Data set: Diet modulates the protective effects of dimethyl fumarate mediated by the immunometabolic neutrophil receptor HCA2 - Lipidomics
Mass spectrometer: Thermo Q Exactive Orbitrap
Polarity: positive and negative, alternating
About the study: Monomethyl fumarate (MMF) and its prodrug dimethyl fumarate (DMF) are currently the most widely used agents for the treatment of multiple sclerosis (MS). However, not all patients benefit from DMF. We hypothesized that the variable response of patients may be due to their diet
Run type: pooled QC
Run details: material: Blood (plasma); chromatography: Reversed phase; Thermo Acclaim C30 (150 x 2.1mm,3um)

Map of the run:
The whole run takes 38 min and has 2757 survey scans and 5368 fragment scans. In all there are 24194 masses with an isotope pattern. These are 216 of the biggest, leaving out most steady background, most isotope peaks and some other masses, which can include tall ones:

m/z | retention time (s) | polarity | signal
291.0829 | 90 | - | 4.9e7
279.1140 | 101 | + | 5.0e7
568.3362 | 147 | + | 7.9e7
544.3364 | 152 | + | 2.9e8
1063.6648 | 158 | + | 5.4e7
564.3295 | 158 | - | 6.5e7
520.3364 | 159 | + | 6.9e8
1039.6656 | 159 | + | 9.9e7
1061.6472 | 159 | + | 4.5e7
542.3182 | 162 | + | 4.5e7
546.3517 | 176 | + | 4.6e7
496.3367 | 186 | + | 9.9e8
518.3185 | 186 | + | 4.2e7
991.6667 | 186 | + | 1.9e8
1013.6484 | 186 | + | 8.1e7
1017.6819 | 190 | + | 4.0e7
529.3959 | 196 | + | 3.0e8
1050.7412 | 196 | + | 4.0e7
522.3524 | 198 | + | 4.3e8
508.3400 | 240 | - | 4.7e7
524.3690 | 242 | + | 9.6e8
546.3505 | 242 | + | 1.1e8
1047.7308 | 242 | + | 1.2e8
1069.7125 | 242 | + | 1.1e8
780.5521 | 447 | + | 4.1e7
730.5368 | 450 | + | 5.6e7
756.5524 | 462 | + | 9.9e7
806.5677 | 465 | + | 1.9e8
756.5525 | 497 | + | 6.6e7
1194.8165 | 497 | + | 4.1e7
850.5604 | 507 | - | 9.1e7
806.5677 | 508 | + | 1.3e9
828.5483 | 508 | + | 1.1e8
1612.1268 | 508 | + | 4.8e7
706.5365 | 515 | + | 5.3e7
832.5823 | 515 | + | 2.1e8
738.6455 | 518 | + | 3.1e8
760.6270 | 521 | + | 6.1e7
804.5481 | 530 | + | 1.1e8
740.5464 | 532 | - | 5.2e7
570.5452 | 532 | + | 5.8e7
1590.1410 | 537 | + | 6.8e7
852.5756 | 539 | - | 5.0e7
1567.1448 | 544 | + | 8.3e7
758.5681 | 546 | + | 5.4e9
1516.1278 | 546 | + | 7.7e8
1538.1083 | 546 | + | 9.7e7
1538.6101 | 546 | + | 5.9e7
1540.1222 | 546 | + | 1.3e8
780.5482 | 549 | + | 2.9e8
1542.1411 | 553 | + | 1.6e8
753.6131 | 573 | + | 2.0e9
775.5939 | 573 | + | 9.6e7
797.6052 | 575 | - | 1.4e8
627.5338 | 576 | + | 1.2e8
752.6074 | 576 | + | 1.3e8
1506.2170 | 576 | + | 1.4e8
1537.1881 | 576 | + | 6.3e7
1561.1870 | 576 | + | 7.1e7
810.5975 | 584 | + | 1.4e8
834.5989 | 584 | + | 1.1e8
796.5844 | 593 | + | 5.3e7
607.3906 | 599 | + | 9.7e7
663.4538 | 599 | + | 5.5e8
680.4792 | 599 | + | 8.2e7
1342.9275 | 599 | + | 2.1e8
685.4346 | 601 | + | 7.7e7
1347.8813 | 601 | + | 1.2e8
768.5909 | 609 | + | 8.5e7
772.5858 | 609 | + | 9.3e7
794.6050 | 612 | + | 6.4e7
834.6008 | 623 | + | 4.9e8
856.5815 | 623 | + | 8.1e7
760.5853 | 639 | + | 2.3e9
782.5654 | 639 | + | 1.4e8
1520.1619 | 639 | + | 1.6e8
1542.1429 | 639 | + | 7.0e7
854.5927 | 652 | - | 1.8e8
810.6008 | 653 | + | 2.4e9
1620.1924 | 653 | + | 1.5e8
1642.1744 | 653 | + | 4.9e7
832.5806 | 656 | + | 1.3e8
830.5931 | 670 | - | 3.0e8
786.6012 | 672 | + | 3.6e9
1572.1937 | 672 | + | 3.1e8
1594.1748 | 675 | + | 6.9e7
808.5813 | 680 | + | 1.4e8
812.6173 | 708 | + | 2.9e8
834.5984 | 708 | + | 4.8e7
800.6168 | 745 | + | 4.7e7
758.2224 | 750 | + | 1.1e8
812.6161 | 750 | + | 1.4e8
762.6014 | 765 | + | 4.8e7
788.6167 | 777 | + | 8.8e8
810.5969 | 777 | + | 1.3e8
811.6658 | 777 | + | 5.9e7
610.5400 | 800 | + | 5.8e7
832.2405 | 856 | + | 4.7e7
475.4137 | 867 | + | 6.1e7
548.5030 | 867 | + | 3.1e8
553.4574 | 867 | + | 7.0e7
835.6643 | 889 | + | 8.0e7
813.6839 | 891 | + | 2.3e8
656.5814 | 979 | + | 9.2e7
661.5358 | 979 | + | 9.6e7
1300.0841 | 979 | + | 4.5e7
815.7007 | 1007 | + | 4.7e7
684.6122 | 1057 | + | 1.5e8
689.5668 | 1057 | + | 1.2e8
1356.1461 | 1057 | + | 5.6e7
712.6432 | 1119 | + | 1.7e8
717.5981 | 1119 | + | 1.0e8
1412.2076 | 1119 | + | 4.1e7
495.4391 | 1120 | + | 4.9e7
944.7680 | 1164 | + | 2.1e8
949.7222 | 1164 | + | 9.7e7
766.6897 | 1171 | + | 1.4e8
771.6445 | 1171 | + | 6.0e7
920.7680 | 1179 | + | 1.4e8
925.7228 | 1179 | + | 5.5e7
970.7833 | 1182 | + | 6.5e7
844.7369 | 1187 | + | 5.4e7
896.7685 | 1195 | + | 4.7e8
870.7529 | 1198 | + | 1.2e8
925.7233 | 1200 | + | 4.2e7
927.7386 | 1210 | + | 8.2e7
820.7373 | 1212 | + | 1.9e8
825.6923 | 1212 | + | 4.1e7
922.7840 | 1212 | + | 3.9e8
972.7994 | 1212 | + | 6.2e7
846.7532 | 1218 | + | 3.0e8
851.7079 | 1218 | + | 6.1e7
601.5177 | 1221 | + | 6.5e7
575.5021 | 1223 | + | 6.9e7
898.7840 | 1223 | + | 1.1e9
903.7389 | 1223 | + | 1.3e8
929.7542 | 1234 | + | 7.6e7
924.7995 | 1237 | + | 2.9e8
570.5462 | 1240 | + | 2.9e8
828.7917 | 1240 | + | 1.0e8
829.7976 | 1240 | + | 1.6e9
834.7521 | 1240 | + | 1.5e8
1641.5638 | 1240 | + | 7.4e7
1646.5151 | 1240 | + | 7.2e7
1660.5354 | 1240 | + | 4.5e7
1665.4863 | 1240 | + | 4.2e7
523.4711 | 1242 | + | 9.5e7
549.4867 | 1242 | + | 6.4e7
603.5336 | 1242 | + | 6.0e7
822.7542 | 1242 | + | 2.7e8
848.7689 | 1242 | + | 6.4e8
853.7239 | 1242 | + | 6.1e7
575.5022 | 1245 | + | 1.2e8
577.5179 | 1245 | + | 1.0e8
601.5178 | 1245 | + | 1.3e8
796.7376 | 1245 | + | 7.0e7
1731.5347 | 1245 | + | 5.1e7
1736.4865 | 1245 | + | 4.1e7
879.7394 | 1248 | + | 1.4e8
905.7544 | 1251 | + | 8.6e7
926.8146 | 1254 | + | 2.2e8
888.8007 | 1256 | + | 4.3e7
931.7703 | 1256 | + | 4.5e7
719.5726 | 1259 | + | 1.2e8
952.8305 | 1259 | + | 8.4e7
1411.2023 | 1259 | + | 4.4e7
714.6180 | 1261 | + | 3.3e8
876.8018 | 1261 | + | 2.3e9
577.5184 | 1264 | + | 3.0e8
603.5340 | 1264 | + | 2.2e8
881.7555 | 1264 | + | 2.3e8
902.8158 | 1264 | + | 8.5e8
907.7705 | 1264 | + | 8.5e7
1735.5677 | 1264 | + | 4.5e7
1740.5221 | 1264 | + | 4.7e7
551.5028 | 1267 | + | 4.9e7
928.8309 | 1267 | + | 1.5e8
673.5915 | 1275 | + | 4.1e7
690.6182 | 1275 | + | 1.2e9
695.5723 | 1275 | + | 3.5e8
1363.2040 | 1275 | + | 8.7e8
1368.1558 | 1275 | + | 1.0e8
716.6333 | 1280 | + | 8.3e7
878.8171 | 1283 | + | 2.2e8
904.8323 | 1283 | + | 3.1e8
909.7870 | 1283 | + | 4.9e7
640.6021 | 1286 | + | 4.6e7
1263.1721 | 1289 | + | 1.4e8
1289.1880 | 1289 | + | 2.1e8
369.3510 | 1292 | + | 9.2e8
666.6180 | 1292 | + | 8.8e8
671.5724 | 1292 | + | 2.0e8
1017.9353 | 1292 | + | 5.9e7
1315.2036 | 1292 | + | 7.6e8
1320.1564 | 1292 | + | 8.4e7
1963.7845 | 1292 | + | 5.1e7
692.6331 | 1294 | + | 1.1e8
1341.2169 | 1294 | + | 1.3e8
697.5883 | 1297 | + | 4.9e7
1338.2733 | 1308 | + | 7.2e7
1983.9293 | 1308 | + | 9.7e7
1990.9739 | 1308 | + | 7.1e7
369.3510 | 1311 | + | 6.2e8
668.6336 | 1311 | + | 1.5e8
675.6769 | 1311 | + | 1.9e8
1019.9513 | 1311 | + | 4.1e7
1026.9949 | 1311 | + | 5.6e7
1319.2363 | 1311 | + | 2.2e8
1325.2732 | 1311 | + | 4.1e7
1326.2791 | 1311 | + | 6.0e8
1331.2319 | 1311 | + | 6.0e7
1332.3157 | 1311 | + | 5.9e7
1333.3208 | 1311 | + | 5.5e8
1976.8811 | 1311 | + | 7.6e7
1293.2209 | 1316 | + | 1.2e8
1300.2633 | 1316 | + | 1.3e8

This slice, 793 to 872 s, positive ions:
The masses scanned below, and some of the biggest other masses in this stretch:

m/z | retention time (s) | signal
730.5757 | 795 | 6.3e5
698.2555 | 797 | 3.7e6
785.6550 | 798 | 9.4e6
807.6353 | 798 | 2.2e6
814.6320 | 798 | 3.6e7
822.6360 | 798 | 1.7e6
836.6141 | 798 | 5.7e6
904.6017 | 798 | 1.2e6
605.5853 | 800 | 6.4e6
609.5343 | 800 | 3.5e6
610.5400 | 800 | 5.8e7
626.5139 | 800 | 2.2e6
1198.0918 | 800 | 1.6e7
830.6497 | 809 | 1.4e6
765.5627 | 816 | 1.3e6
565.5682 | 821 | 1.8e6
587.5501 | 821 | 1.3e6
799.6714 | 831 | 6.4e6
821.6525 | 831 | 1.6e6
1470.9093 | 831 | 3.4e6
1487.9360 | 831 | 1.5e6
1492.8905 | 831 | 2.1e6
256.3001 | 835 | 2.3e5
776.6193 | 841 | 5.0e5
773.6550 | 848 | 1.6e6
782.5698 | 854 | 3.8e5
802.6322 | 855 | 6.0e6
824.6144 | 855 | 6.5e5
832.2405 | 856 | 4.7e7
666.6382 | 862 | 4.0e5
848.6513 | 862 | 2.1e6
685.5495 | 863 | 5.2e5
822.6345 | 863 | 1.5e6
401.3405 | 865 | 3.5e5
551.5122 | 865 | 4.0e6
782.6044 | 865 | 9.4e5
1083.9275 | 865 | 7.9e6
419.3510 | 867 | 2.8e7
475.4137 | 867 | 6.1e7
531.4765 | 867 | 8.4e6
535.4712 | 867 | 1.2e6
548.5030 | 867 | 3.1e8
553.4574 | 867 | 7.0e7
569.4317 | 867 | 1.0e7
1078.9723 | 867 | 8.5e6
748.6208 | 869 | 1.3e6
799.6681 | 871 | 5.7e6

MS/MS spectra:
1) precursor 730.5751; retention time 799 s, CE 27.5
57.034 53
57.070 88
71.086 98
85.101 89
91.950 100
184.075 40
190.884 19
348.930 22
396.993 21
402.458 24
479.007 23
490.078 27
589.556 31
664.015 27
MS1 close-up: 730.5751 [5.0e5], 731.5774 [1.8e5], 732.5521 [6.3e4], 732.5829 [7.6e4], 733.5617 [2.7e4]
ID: Ion formula C41H81NO7P+; adduct and structure open. Estimated probability 0.90. Class: Glycerophospholipids.
Fragment ions:
- 57.034 = C3H5O+
- 57.070 = C4H9+
- 71.086 = C5H11+
- 85.101 = C6H13+
- 589.556 = C39H73O3+

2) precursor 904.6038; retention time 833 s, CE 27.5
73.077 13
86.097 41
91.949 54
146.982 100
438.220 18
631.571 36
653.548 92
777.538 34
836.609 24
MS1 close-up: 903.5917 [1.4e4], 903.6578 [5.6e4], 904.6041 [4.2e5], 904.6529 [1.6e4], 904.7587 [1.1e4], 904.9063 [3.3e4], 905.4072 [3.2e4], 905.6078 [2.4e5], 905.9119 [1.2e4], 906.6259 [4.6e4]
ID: No confident match or formula.

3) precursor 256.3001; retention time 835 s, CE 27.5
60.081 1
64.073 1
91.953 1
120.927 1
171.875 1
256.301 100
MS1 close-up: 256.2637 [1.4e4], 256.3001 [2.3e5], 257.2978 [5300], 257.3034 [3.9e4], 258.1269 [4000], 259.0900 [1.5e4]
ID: Ion formula C17H38N+; adduct and structure open.

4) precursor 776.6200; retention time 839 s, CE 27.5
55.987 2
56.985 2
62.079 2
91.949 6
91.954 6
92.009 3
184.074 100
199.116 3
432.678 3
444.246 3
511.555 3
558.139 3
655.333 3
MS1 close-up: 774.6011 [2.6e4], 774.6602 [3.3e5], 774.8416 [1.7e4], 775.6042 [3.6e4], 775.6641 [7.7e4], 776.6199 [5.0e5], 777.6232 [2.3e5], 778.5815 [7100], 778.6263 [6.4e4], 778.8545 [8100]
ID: Likely the lipid PC 35:0 (C43H86NO8P, [M+H]+). A better scan would help confirm this. Estimated probability 0.88.
Fragment ions:
- 184.074 = C5H15NO4P+

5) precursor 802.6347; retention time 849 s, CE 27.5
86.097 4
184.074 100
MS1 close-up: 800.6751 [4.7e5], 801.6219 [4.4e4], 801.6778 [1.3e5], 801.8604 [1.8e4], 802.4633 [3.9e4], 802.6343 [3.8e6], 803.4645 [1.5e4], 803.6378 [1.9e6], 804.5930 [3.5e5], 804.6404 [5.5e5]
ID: Lipid PC 37:1 (C45H88NO8P, [M+H]+); chains and positions are not fixed. Estimated probability 1.00.
Fragment ions:
- 184.074 = C5H15NO4P+

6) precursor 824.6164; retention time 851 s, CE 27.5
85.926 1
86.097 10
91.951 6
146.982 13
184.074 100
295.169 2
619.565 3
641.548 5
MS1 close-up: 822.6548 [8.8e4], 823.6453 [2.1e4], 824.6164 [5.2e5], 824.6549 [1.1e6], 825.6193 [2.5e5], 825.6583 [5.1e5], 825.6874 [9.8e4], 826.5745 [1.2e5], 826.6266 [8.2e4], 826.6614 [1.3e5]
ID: Elutes with scan 5, and the two masses fit one molecule, C45H88NO8P, as [M+H]+ there and [M+Na]+ here. That would make the ion C45H88NNaO8P+.
Fragment ions:
- 86.097 = C5H12N+
- 146.982 = C2H5NaO4P+

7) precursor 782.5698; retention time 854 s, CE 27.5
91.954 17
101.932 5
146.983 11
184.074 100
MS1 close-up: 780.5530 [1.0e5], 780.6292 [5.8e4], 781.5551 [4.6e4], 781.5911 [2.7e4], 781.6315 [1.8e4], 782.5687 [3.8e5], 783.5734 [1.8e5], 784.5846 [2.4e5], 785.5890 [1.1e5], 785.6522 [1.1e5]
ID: Likely the lipid PC 36:4 (C44H80NO8P, [M+H]+). Estimated probability 0.82.
Fragment ions:
- 184.074 = C5H15NO4P+

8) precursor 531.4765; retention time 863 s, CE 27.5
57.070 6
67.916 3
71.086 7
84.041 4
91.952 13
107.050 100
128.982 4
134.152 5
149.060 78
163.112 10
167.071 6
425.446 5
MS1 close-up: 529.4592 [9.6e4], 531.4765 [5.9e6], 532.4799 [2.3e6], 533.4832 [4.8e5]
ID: Likely Irganox 1076, CCCCCCCCCCCCCCCCCCOC(=O)CCc1cc(C(C)(C)C)c(O)c(C(C)(C)C)c1 or a close isomer (C35H62O3, [M+H]+). Estimated probability 0.76. Class: Fatty Acyls.
Fragment ions:
- 57.070 = C4H9+
- 71.086 = C5H11+
- 107.050 = C7H7O+
- 149.060 = C9H9O2+
- 163.112 = C11H15O+
- 167.071 = C9H11O3+

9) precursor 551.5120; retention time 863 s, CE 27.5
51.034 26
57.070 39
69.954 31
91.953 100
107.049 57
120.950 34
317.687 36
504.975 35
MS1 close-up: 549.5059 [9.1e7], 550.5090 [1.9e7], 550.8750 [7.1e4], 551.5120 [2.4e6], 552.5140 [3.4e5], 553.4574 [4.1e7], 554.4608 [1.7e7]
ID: Reads as inorganic or metal-containing ion. Estimated probability 0.65.

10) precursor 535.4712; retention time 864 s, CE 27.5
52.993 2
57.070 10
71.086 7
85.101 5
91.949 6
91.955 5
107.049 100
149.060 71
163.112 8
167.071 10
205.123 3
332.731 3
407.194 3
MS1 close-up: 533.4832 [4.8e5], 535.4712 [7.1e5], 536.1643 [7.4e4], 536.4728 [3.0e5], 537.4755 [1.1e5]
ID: Candidate ion formulas, none certain: C34H63O4+ 0.80. Assuming C34H63O4+: fragment formulas: 167.071 C9H11O3+, 163.112 C11H15O+, 149.060 C9H9O2+, 107.049 C7H7O+, 85.101 C6H13+, 71.086 C5H11+, 57.070 C4H9+.

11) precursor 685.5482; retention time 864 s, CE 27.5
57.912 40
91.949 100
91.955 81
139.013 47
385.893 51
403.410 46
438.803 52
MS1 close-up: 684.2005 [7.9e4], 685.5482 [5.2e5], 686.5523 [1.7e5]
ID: Reads as inorganic or metal-containing ion. Estimated probability 0.65.

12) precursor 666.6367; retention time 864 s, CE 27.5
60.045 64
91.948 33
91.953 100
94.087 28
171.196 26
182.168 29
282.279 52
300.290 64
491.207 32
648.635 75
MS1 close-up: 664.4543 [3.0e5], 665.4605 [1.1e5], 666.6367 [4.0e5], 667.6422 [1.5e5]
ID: Ion formula probably C42H84NO4+. Estimated probability 0.81. Class: Sphingolipids.
Fragment ions:
- 60.045 = C2H6NO+
- 282.279 = C18H36NO+
- 300.290 = C18H38NO2+
- 648.635 = C42H82NO3+ (loss of H2O)

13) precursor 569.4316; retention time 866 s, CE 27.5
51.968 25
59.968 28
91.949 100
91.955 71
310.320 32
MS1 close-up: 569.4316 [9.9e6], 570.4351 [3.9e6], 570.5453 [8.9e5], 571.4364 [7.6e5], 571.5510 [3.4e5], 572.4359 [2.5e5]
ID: Comes out with scan 8, and together they fit one molecule, C35H62O3, as [M+H]+ there and [M+K]+ here. That would make the ion C35H62KO3+.

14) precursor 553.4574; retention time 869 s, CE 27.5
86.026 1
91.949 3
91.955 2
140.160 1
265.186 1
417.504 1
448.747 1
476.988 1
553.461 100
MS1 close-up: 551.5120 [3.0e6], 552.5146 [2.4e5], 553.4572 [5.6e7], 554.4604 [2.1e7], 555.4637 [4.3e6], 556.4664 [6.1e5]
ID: Comes out with scan 8, and together they fit one molecule, C35H62O3, as [M+H]+ there and [M+Na]+ here. So this ion is probably C35H62NaO3+.

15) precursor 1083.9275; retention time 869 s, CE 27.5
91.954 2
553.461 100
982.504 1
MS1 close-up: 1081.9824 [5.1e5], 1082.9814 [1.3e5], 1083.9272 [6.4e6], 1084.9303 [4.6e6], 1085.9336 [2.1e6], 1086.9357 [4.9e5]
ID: Elutes with scan 8, and the two masses fit one molecule, C35H62O3, as [M+H]+ there and [2M+Na]+ here. So this ion is probably C70H124NaO6+.

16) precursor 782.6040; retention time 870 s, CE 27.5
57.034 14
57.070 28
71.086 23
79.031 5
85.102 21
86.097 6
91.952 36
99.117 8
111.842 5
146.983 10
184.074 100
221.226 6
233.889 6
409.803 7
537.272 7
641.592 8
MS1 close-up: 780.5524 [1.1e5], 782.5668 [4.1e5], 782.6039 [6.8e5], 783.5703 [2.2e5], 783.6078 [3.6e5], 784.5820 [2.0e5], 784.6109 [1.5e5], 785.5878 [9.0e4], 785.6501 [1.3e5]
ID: Ion formula probably C45H85NO7P+. This spectrum alone may not be enough to confirm it. Estimated probability 0.71.
Fragment ions:
- 57.034 = C3H5O+
- 57.070 = C4H9+
- 71.086 = C5H11+
- 85.102 = C6H13+
- 86.097 = C5H12N+
- 99.117 = C7H15+
- 184.074 = C5H15NO4P+
- 221.226 = C16H29+
- 641.592 = C43H77O3+

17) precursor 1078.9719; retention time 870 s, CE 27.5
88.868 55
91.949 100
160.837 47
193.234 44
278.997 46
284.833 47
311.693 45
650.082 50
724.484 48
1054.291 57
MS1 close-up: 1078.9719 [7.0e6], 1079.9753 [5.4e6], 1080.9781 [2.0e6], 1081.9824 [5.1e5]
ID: Ion formula C70H128NO6+; adduct and structure open. Another ion of the same compound would help confirm this. Some main peaks are unassigned, so the spectrum may be mixed.

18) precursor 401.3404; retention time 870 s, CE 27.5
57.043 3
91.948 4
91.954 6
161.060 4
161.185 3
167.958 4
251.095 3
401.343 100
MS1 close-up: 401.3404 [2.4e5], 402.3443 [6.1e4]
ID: Ion formula probably C27H45O2+. Another ion of the same compound would help confirm this.

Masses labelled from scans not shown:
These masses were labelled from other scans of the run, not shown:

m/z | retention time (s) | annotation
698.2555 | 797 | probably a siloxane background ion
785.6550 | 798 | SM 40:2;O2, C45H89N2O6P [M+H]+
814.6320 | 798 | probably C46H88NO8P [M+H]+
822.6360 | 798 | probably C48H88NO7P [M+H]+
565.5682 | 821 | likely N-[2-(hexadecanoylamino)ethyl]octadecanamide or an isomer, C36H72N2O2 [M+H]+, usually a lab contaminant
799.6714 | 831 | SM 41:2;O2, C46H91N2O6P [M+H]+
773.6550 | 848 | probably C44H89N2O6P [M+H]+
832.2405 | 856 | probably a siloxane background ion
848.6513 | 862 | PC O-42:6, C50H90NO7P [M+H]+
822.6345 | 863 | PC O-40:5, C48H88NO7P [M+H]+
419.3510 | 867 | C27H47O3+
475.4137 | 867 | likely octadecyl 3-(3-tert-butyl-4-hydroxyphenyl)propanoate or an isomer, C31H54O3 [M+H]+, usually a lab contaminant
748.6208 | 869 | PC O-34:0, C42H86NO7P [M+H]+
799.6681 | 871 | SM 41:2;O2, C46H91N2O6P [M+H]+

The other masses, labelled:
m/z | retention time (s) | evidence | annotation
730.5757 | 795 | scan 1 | C41H81NO7P+
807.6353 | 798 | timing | probably [M+Na]+ of the molecule that gives 785.6550 (SM 40:2;O2)
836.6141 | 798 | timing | probably [M+Na]+ of the molecule that gives 814.6320 (C46H88NO8P)
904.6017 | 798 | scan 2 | unknown
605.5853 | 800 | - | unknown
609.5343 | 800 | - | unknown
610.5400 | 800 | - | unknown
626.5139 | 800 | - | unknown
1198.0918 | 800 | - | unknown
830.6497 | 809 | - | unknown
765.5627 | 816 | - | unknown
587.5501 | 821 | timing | probably [M+Na]+ of the molecule that gives 565.5682 (likely N-[2-(hexadecanoylamino)ethyl]octadecanamide or an isomer), usually a lab contaminant
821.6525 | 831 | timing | probably [M+Na]+ of the molecule that gives 799.6714 (SM 41:2;O2)
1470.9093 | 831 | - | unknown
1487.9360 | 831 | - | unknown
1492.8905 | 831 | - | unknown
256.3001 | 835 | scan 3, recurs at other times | probably C17H38N+ (perhaps background, or a peak's tail)
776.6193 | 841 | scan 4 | likely PC 35:0, C43H86NO8P [M+H]+
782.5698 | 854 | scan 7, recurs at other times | likely PC 36:4, C44H80NO8P [M+H]+ (perhaps background, or a peak's tail)
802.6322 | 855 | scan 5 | PC 37:1, C45H88NO8P [M+H]+
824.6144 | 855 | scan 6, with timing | probably [M+Na]+ of the molecule that gives 802.6322 (PC 37:1)
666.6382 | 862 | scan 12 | tentatively C42H84NO4+
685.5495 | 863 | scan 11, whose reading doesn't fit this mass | unknown
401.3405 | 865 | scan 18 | tentatively C27H45O2+
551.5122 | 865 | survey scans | probably an isotope peak of 548.5030
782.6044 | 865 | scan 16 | tentatively C45H85NO7P+
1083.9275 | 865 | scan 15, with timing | probably [2M+Na]+ of the molecule that gives 531.4765 (likely Irganox 1076 or an isomer), usually a lab contaminant
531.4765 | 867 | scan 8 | likely Irganox 1076 or an isomer, C35H62O3 [M+H]+, usually a lab contaminant
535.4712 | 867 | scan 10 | unknown
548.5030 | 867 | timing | probably [M+NH4]+ of the molecule that gives 531.4765 (likely Irganox 1076 or an isomer), usually a lab contaminant
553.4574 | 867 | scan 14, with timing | probably [M+Na]+ of the molecule that gives 531.4765 (likely Irganox 1076 or an isomer), usually a lab contaminant
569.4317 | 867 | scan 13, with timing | probably [M+K]+ of the molecule that gives 531.4765 (likely Irganox 1076 or an isomer), usually a lab contaminant
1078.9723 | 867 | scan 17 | probably C70H128NO6+ (the spectrum may be mixed)

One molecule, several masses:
- At 798 s, 2 masses probably come from one molecule, SM 40:2;O2 (C45H89N2O6P): 785.6550 [M+H]+ and 807.6353 [M+Na]+.
- At 798 s, 2 masses probably come from one molecule, C46H88NO8P: 814.6320 [M+H]+ and 836.6141 [M+Na]+.
- At 821 s, 2 masses probably come from one molecule, likely N-[2-(hexadecanoylamino)ethyl]octadecanamide or an isomer (C36H72N2O2), usually a lab contaminant: 565.5682 [M+H]+ and 587.5501 [M+Na]+.
- At 831 s, 2 masses probably come from one molecule, SM 41:2;O2 (C46H91N2O6P): 799.6714 [M+H]+ and 821.6525 [M+Na]+.
- At 855 s, 2 masses probably come from one molecule, PC 37:1 (C45H88NO8P): 802.6322 [M+H]+ and 824.6144 [M+Na]+.
- At 867 s, 5 masses probably come from one molecule, likely Irganox 1076 or an isomer (C35H62O3), usually a lab contaminant: 531.4765 [M+H]+, 553.4574 [M+Na]+, 548.5030 [M+NH4]+, 569.4317 [M+K]+ and 1083.9275 [2M+Na]+.